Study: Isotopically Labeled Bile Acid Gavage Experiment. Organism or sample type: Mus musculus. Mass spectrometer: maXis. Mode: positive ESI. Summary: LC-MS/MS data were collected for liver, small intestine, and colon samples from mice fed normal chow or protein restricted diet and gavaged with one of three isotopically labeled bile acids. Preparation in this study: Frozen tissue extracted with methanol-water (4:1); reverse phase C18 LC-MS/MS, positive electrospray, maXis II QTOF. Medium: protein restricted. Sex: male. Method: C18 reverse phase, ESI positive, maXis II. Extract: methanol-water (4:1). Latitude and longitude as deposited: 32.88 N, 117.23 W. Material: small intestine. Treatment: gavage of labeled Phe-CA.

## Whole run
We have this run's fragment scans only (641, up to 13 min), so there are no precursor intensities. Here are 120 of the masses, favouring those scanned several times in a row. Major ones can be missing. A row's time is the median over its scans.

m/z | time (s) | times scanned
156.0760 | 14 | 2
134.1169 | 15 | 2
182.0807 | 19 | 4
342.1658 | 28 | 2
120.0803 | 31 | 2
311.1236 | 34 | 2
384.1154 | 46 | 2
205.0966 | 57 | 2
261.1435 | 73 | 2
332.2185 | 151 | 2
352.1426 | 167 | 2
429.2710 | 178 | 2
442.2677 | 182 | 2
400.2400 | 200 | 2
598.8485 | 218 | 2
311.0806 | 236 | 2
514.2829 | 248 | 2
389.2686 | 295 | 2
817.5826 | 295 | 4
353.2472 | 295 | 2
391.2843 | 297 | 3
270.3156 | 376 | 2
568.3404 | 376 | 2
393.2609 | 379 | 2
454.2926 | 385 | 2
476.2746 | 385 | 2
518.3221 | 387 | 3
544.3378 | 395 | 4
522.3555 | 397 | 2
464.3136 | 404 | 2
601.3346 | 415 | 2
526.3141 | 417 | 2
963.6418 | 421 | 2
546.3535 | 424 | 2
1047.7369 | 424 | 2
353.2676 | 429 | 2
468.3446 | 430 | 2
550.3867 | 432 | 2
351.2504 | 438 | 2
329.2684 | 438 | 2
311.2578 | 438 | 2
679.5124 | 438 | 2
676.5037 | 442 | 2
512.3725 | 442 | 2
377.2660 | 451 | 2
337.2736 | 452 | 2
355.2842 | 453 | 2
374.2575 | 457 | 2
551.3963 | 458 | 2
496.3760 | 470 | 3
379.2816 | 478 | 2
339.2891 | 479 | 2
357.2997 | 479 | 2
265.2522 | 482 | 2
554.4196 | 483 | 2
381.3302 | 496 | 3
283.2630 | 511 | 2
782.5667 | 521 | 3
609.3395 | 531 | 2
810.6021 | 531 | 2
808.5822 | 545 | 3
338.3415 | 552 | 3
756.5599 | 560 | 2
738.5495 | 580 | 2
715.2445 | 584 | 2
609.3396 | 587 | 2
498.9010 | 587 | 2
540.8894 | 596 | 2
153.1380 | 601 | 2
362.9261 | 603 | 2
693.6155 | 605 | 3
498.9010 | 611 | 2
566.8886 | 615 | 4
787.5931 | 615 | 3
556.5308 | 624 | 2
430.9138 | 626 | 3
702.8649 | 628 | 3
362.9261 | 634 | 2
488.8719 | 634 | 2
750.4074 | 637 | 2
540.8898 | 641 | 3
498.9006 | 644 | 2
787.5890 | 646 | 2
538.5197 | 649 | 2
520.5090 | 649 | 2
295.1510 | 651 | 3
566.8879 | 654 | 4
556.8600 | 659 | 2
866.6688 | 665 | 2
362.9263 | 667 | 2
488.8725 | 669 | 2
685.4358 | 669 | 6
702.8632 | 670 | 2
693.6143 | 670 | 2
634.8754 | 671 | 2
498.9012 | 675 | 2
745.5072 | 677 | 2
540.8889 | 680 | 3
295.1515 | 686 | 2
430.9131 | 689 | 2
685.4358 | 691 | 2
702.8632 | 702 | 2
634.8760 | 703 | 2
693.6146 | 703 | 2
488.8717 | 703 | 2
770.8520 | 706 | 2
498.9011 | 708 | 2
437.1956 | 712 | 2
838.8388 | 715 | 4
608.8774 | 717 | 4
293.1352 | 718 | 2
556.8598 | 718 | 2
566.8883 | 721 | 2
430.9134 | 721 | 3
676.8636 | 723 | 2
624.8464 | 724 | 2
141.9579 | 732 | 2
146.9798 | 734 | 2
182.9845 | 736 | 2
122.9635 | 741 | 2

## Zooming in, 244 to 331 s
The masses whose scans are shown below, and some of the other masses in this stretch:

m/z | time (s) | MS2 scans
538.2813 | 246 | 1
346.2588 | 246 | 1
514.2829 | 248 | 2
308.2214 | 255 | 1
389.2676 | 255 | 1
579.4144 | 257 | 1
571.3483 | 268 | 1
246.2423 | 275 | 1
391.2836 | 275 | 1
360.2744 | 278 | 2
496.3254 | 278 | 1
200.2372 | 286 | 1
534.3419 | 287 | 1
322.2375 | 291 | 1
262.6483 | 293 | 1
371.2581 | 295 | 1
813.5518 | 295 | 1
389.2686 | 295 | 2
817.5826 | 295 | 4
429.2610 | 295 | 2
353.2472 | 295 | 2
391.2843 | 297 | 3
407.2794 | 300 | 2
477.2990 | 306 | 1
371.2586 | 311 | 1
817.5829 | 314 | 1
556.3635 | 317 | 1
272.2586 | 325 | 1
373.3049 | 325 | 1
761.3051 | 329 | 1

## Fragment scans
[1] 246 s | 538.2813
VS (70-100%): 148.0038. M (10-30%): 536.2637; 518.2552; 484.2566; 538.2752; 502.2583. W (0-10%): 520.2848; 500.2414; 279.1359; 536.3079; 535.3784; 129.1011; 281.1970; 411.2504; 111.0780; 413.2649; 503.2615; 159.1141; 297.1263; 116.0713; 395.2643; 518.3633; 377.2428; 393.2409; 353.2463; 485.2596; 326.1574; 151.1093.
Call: Ion C26H45NNaO7S+, likely [M+Na]+ of C26H45NO7S; structure open. Confidence 0.72. Likely class: Steroids and steroid derivatives.
Assigned peaks: m/z 538.2752 precursor; m/z 413.2649 C24H38NaO4+; m/z 393.2409 C21H38NaO3S+; m/z 151.1093 C8H16NaO+; m/z 148.0038 C2H7NNaO3S+; m/z 111.0780 C5H12NaO+

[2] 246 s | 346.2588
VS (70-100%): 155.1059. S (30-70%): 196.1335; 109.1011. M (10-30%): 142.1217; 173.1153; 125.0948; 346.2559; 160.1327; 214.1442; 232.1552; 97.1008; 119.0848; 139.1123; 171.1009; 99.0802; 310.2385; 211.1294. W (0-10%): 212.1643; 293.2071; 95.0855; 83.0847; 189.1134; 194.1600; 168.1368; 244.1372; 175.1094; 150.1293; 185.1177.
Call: Ion C18H36NO5+, likely [M+H]+ of C18H35NO5; structure open. Confidence 0.81.
Assigned peaks: m/z 346.2559 precursor; m/z 212.1643 C12H22NO2+; m/z 171.1009 C9H15O3+; m/z 168.1368 C10H18NO+; m/z 160.1327 C8H18NO2+; m/z 155.1059 C9H15O2+; m/z 142.1217 C8H16NO+; m/z 139.1123 C9H15O+; m/z 125.0948 C8H13O+; m/z 119.0848 C9H11+; m/z 109.1011 C8H13+; m/z 99.0802 C6H11O+; m/z 97.1008 C7H13+; m/z 95.0855 C7H11+; m/z 83.0847 C6H11+

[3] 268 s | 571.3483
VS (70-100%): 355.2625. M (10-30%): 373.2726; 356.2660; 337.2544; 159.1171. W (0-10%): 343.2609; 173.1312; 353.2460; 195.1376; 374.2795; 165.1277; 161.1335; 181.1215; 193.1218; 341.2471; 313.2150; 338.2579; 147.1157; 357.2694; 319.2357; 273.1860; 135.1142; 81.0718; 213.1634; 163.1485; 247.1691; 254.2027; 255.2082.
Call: Ion C30H51O10+, likely [M+H]+ of C30H50O10; structure open. Some main peaks are unassigned, so the spectrum may be mixed.

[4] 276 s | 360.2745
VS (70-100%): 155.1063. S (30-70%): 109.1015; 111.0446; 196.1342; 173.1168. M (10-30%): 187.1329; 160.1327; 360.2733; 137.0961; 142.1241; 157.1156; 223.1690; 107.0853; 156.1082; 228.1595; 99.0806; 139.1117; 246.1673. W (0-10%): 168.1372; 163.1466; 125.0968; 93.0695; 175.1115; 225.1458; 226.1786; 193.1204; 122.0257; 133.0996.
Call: Composition C19H38NO5+; not identified further. Confidence 0.97.
Assigned peaks: m/z 360.2733 precursor; m/z 228.1595 C12H22NO3+; m/z 226.1786 C13H24NO2+; m/z 187.1329 C10H19O3+; m/z 175.1115 C12H15O+; m/z 173.1168 C9H17O3+; m/z 168.1372 C10H18NO+; m/z 160.1327 C8H18NO2+; m/z 155.1063 C9H15O2+; m/z 139.1117 C9H15O+; m/z 137.0961 C9H13O+; m/z 111.0446 C6H7O2+; m/z 109.1015 C8H13+; m/z 107.0853 C8H11+; m/z 99.0806 C6H11O+; m/z 93.0695 C7H9+

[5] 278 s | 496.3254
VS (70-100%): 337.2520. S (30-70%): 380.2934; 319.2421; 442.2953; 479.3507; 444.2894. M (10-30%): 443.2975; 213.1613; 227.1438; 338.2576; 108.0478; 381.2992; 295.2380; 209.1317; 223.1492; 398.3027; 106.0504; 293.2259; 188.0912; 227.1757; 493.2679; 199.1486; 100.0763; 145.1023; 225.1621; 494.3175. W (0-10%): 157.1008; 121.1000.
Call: Ser-CA, CC(CCC(=O)NC(CO)C(=O)O)C1CCC2C3C(O)CC4CC(O)CCC4(C)C3CC(O)C12C or a close isomer (C27H45NO7, [M+H]+). Confidence 0.90. Likely class: Steroids and steroid derivatives.
Ranked candidates for C27H45NO7 [M+H]+: Ser-CA, CC(CCC(=O)NC(CO)C(=O)O)C1CCC2C3C(O)CC4CC(O)CCC4(C)C3CC(O)C12C: 35%; none of these: 65%
Assigned peaks: m/z 442.2953 C27H40NO4+ (3 H2O lost); m/z 398.3027 C26H40NO2+; m/z 380.2934 C26H38NO+; m/z 337.2520 C24H33O+; m/z 319.2421 C24H31+; m/z 209.1317 C16H17+; m/z 188.0912 C8H14NO4+; m/z 157.1008 C12H13+; m/z 121.1000 C9H13+; m/z 106.0504 C3H8NO3+; m/z 100.0763 C5H10NO+

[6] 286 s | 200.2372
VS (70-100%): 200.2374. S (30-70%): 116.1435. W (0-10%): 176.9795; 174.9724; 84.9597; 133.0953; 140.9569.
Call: Composition C13H30N+; not identified further. Confidence 0.98. Likely class: Organonitrogen compounds.
Assigned peaks: m/z 200.2374 precursor; m/z 116.1435 C7H18N+ (C6H12 lost)

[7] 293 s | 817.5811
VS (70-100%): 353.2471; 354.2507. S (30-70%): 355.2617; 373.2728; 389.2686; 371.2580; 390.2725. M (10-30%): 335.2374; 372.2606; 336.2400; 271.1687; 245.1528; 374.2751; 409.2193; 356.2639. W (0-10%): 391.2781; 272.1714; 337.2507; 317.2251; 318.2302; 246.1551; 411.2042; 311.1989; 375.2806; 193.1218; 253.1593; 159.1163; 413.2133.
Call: Composition C48H81O10+; not identified further. Confidence 1.00. Likely class: Steroids and steroid derivatives.
Assigned peaks: m/z 409.2193 C22H33O7+; m/z 389.2686 C24H37O4+; m/z 373.2728 C24H37O3+; m/z 371.2580 C24H35O3+; m/z 355.2617 C24H35O2+; m/z 353.2471 C24H33O2+; m/z 337.2507 C24H33O+; m/z 317.2251 C24H29+; m/z 271.1687 C18H23O2+; m/z 245.1528 C16H21O2+

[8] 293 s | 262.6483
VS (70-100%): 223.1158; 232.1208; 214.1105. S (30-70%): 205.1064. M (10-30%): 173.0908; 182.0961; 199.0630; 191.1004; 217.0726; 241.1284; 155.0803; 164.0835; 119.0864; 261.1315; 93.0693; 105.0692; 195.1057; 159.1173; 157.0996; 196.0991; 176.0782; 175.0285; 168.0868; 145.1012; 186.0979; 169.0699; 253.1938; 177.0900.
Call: No annotation.

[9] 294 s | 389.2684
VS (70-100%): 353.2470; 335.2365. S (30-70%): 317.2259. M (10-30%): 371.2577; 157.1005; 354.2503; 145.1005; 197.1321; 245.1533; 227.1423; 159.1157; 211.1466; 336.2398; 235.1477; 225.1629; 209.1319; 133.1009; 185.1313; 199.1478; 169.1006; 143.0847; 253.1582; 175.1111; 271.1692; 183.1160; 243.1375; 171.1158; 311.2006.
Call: Composition C24H37O4+; not identified further. Confidence 1.00. Likely class: Steroids and steroid derivatives.
Assigned peaks: m/z 371.2577 C24H35O3+ (H2O lost); m/z 353.2470 C24H33O2+ (2 H2O lost); m/z 335.2365 C24H31O+ (3 H2O lost); m/z 317.2259 C24H29+; m/z 311.2006 C21H27O2+; m/z 271.1692 C18H23O2+; m/z 245.1533 C16H21O2+; m/z 243.1375 C16H19O2+; m/z 227.1423 C16H19O+; m/z 225.1629 C17H21+; m/z 211.1466 C16H19+; m/z 209.1319 C16H17+; m/z 199.1478 C15H19+; m/z 197.1321 C15H17+; m/z 185.1313 C14H17+; m/z 183.1160 C14H15+; m/z 175.1111 C12H15O+; m/z 171.1158 C13H15+; m/z 169.1006 C13H13+; m/z 159.1157 C12H15+; m/z 157.1005 C12H13+; m/z 145.1005 C11H13+; m/z 143.0847 C11H11+; m/z 133.1009 C10H13+

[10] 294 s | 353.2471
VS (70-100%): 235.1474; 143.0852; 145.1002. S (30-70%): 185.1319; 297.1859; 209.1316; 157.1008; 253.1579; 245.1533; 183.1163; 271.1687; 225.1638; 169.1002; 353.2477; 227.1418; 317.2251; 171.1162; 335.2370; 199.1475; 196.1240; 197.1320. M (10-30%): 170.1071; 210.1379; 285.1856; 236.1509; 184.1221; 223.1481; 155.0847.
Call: Composition C24H33O2+; not identified further. Confidence 1.00. Likely class: Steroids and steroid derivatives. May be an in-source fragment.
Assigned peaks: m/z 353.2477 precursor; m/z 335.2370 C24H31O+ (H2O lost); m/z 317.2251 C24H29+ (2 H2O lost); m/z 271.1687 C18H23O2+ (C6H10 lost); m/z 253.1579 C18H21O+; m/z 245.1533 C16H21O2+; m/z 235.1474 C18H19+; m/z 227.1418 C16H19O+; m/z 225.1638 C17H21+; m/z 223.1481 C17H19+; m/z 209.1316 C16H17+; m/z 199.1475 C15H19+; m/z 197.1320 C15H17+; m/z 196.1240 C15H16+•; m/z 185.1319 C14H17+; m/z 183.1163 C14H15+; m/z 171.1162 C13H15+; m/z 169.1002 C13H13+; m/z 157.1008 C12H13+; m/z 155.0847 C12H11+; m/z 145.1002 C11H13+; m/z 143.0852 C11H11+

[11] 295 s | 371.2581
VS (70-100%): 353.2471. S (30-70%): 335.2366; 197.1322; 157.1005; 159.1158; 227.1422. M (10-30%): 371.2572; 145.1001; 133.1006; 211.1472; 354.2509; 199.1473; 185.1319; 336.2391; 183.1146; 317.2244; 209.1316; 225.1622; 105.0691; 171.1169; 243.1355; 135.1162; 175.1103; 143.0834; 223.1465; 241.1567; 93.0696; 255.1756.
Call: Composition C24H35O3+; not identified further. Confidence 1.00. Likely class: Steroids and steroid derivatives. May be an in-source fragment.
Assigned peaks: m/z 371.2572 precursor; m/z 353.2471 C24H33O2+ (H2O lost); m/z 335.2366 C24H31O+ (2 H2O lost); m/z 317.2244 C24H29+ (3 H2O lost); m/z 227.1422 C16H19O+; m/z 225.1622 C17H21+; m/z 223.1465 C17H19+; m/z 211.1472 C16H19+; m/z 209.1316 C16H17+; m/z 199.1473 C15H19+; m/z 197.1322 C15H17+; m/z 185.1319 C14H17+; m/z 175.1103 C12H15O+; m/z 171.1169 C13H15+; m/z 159.1158 C12H15+; m/z 157.1005 C12H13+; m/z 145.1001 C11H13+; m/z 135.1162 C10H15+; m/z 133.1006 C10H13+; m/z 105.0691 C8H9+; m/z 93.0696 C7H9+

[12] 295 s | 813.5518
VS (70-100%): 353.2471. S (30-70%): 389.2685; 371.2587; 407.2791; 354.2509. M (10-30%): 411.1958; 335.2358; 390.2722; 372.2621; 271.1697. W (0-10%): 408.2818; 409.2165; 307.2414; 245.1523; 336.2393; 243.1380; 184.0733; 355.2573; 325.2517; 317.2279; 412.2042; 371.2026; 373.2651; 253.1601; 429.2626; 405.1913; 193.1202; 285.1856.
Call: Composition C48H77O10+; not identified further. Confidence 1.00.
Assigned peaks: m/z 411.1958 C28H27O3+; m/z 409.2165 C29H29O2+; m/z 407.2791 C24H39O5+; m/z 389.2685 C24H37O4+; m/z 353.2471 C24H33O2+; m/z 335.2358 C24H31O+; m/z 307.2414 C23H31+; m/z 245.1523 C16H21O2+; m/z 243.1380 C16H19O2+

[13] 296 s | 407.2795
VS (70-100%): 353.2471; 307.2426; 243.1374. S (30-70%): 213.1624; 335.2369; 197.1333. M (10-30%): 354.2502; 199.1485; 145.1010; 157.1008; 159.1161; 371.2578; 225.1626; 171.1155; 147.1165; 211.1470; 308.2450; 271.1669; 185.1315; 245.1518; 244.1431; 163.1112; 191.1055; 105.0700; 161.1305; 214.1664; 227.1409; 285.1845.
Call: [M+H]+, C24H38O5, C12C(O)CC3CC(O)CCC3(C)C1CC(=O)C1(C)C(C(C)CCC(=O)O)CCC21, 3-alpha-7-beta-12-keto [level 2]. (Steroids and steroid derivatives).
Assigned peaks: m/z 371.2578 C24H35O3+ (2 H2O lost); m/z 353.2471 C24H33O2+ (3 H2O lost); m/z 335.2369 C24H31O+; m/z 245.1518 C16H21O2+; m/z 213.1624 C16H21+; m/z 211.1470 C16H19+; m/z 199.1485 C15H19+; m/z 191.1055 C12H15O2+; m/z 185.1315 C14H17+; m/z 171.1155 C13H15+; m/z 163.1112 C11H15O+; m/z 159.1161 C12H15+; m/z 157.1008 C12H13+; m/z 147.1165 C11H15+; m/z 145.1010 C11H13+; m/z 105.0700 C8H9+

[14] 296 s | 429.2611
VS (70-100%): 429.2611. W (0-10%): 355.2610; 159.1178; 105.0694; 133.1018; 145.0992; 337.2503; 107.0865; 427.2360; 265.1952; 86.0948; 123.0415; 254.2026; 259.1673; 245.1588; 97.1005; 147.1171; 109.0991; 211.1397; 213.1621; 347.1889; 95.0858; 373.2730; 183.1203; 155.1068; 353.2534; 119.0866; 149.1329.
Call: Comes out with scan 13, and together they fit one molecule, C24H38O5, as [M+H]+ there and [M+Na]+ here. Going by this scan only: Losses from the precursor: C2H2O3 to 355.2610. Small ions: 155.1068 C9H15O2+, 105.0694 C8H9+, 97.1005 C7H13+, 95.0858 C7H11+.

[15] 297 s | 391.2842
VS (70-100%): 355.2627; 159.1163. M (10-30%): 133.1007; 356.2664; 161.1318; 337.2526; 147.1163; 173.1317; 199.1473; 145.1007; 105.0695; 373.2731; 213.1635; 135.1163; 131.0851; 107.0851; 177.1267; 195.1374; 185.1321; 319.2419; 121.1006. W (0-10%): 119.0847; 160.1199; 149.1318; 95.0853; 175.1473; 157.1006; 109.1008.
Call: Composition C24H39O4+; not identified further. Confidence 1.00. Likely class: Steroids and steroid derivatives.
Assigned peaks: m/z 373.2731 C24H37O3+ (H2O lost); m/z 355.2627 C24H35O2+ (2 H2O lost); m/z 337.2526 C24H33O+ (3 H2O lost); m/z 319.2419 C24H31+; m/z 213.1635 C16H21+; m/z 199.1473 C15H19+; m/z 195.1374 C12H19O2+; m/z 185.1321 C14H17+; m/z 177.1267 C12H17O+; m/z 175.1473 C13H19+; m/z 173.1317 C13H17+; m/z 161.1318 C12H17+; m/z 159.1163 C12H15+; m/z 157.1006 C12H13+; m/z 149.1318 C11H17+; m/z 147.1163 C11H15+; m/z 145.1007 C11H13+; m/z 135.1163 C10H15+; m/z 133.1007 C10H13+; m/z 131.0851 C10H11+; m/z 121.1006 C9H13+; m/z 119.0847 C9H11+; m/z 109.1008 C8H13+; m/z 107.0851 C8H11+; m/z 105.0695 C8H9+; m/z 95.0853 C7H11+

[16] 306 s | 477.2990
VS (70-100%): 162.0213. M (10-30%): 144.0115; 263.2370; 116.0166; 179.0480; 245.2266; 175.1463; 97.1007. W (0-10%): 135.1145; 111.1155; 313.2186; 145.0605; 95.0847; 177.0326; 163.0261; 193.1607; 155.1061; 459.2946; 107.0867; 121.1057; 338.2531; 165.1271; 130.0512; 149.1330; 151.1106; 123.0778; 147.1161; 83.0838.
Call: Ion C23H45N2O6S+, likely [M+H]+ of C23H44N2O6S; structure open. Confidence 0.87. Likely class: Carboxylic acids and derivatives.
Ranked candidates for C23H44N2O6S [M+H]+: CCCCCCCCC(O)C(CCCCCCCC(=O)O)SCC(N)C(=O)NCC(=O)O (in silico): 14%; none of these: 86%
Assigned peaks: m/z 338.2531 C16H36NO6+; m/z 313.2186 C18H33O2S+; m/z 263.2370 C18H31O+; m/z 245.2266 C18H29+; m/z 165.1271 C11H17O+; m/z 162.0213 C5H8NO3S+; m/z 155.1061 C9H15O2+; m/z 151.1106 C10H15O+; m/z 149.1330 C11H17+; m/z 147.1161 C11H15+; m/z 145.0605 C5H9N2O3+; m/z 144.0115 C5H6NO2S+; m/z 116.0166 C4H6NOS+; m/z 111.1155 C8H15+; m/z 97.1007 C7H13+; m/z 95.0847 C7H11+

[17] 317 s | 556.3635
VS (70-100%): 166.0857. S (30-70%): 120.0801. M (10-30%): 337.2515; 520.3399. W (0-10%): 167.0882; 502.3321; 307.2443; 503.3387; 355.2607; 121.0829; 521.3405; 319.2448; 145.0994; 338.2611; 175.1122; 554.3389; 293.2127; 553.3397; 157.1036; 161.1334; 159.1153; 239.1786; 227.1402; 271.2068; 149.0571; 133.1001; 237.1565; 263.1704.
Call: Phe-CA, CC(CCC(=O)NC(Cc1ccccc1)C(=O)O)C1CCC2C3C(O)CC4CC(O)CCC4(C)C3CC(O)C12C or a close isomer (C33H49NO6, [M+H]+). Confidence 0.91. Likely class: Steroids and steroid derivatives.
Assigned peaks: m/z 520.3399 C33H46NO4+ (2 H2O lost); m/z 502.3321 C33H44NO3+ (3 H2O lost); m/z 355.2607 C24H35O2+; m/z 337.2515 C24H33O+; m/z 166.0857 C9H12NO2+; m/z 120.0801 C8H10N+

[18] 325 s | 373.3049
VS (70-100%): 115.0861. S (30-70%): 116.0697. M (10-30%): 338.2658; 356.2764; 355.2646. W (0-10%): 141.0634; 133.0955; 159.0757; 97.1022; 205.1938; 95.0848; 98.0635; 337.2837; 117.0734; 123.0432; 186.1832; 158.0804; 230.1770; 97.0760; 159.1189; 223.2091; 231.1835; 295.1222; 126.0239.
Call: Ion C20H41N2O4+, likely [M+H]+ of C20H40N2O4; structure open. Confidence 0.96. Likely class: Carboxylic acids and derivatives.
Ranked candidates for C20H40N2O4 [M+H]+: CCCCCCCCCCCCC(O)CC(=O)NC(CCCN)C(=O)O (in silico): 18%; none of these: 82%
Assigned peaks: m/z 337.2837 C20H37N2O2+ (2 H2O lost); m/z 205.1938 C15H25+; m/z 159.0757 C6H11N2O3+; m/z 158.0804 C7H12NO3+; m/z 123.0432 C7H7O2+; m/z 116.0697 C5H10NO2+; m/z 115.0861 C5H11N2O+; m/z 97.0760 C5H9N2+; m/z 95.0848 C7H11+

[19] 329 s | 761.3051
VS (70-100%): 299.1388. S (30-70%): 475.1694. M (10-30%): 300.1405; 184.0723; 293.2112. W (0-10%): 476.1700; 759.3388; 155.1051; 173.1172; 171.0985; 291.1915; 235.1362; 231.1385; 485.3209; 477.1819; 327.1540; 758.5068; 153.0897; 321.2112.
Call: Tentatively Bilirubin glucuronide, C=CC1=C(C)C(=Cc2[nH]c(Cc3[nH]c(C=C4NC(=O)C(C)=C4C=C)c(C)c3CCC(=O)O)c(CCC(=O)OC3OC(C(=O)O)C(O)C(O)C3O)c2C)NC1=O or a related isomer (C39H44N4O12, [M+H]+). Confidence 0.52. Likely class: Tetrapyrroles and derivatives.
Ranked candidates for C39H44N4O12 [M+H]+: Bilirubin glucuronide, C=CC1=C(C)C(=Cc2[nH]c(Cc3[nH]c(C=C4NC(=O)C(C)=C4C=C)c(C)c3CCC(=O)O)c(CCC(=O)OC3OC(C(=O)O)C(O)C(O)C3O)c2C)NC1=O: 23%; mono(glucosyluronic acid)bilirubin, C=CC1=C(C)C(=Cc2[nH]c(Cc3[nH]c(C=C4NC(=O)C(C)=C4C=C)c(C)c3CCC(=O)OC3OC(C(=O)O)C(O)C(O)C3O)c(CCC(=O)O)c2C)NC1=O: 21%; C=CC1=C(C)C(=Cc2[nH]c(Cc3[nH]c(C=C4NC(=O)C(C)=C4C=C)c(C)c3CCC(=O)O)c(CCC(=O)OC3C(O)C(O)OC(C(=O)O)C3O)c2C)NC1=O: 3%; C=CC1=C(C)C(=Cc2[nH]c(Cc3[nH]c(C=C4NC(=O)C(C)=C4C=C)c(C)c3CCC(=O)O)c(CCC(=O)OC3C(O)OC(C(=O)O)C(O)C3O)c2C)NC1=O: 3%; none of these: 50%
Assigned peaks: m/z 485.3209 C37H41+; m/z 477.1819 C18H29N4O11+; m/z 475.1694 C23H27N2O9+; m/z 327.1540 C15H23N2O6+; m/z 299.1388 C17H19N2O3+; m/z 293.2112 C18H29O3+; m/z 291.1915 C13H27N2O5+; m/z 173.1172 C9H17O3+

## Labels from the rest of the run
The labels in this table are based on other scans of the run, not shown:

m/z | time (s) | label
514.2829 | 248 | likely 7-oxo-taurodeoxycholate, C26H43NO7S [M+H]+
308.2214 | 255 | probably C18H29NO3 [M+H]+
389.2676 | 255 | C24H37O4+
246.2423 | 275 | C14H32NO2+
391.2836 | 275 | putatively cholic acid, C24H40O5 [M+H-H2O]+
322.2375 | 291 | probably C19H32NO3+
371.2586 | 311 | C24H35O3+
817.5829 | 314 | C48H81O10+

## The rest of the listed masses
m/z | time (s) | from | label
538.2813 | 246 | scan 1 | probably C26H45NO7S [M+Na]+
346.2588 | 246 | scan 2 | probably C18H35NO5 [M+H]+
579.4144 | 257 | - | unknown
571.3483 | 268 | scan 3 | probably C30H50O10 [M+H]+ (the spectrum may be mixed)
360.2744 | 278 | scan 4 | C19H38NO5+
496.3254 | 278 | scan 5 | Ser-CA or an isomer, C27H45NO7 [M+H]+
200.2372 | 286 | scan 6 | C13H30N+
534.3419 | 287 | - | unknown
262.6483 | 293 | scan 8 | unknown
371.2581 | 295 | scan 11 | C24H35O3+
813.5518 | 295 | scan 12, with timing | probably [2M+H]+ of the molecule that gives 407.2794 (putatively 3-alpha-7-beta-12-keto)
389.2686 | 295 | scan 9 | C24H37O4+
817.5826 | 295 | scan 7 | C48H81O10+
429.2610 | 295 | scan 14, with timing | probably [M+Na]+ of the molecule that gives 407.2794 (putatively 3-alpha-7-beta-12-keto)
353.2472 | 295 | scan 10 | C24H33O2+
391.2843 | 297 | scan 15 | C24H39O4+
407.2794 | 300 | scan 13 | putatively 3-alpha-7-beta-12-keto, C24H38O5 [M+H]+
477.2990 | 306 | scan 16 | probably C23H44N2O6S [M+H]+
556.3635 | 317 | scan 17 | Phe-CA or an isomer, C33H49NO6 [M+H]+
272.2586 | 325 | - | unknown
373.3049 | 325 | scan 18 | probably C20H40N2O4 [M+H]+
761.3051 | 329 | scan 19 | tentatively Bilirubin glucuronide or an isomer, C39H44N4O12 [M+H]+

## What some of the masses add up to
- At 300 s, 3 masses probably come from one molecule, putatively 3-alpha-7-beta-12-keto (C24H38O5): 407.2794 [M+H]+, 429.2610 [M+Na]+ and 813.5518 [2M+H]+.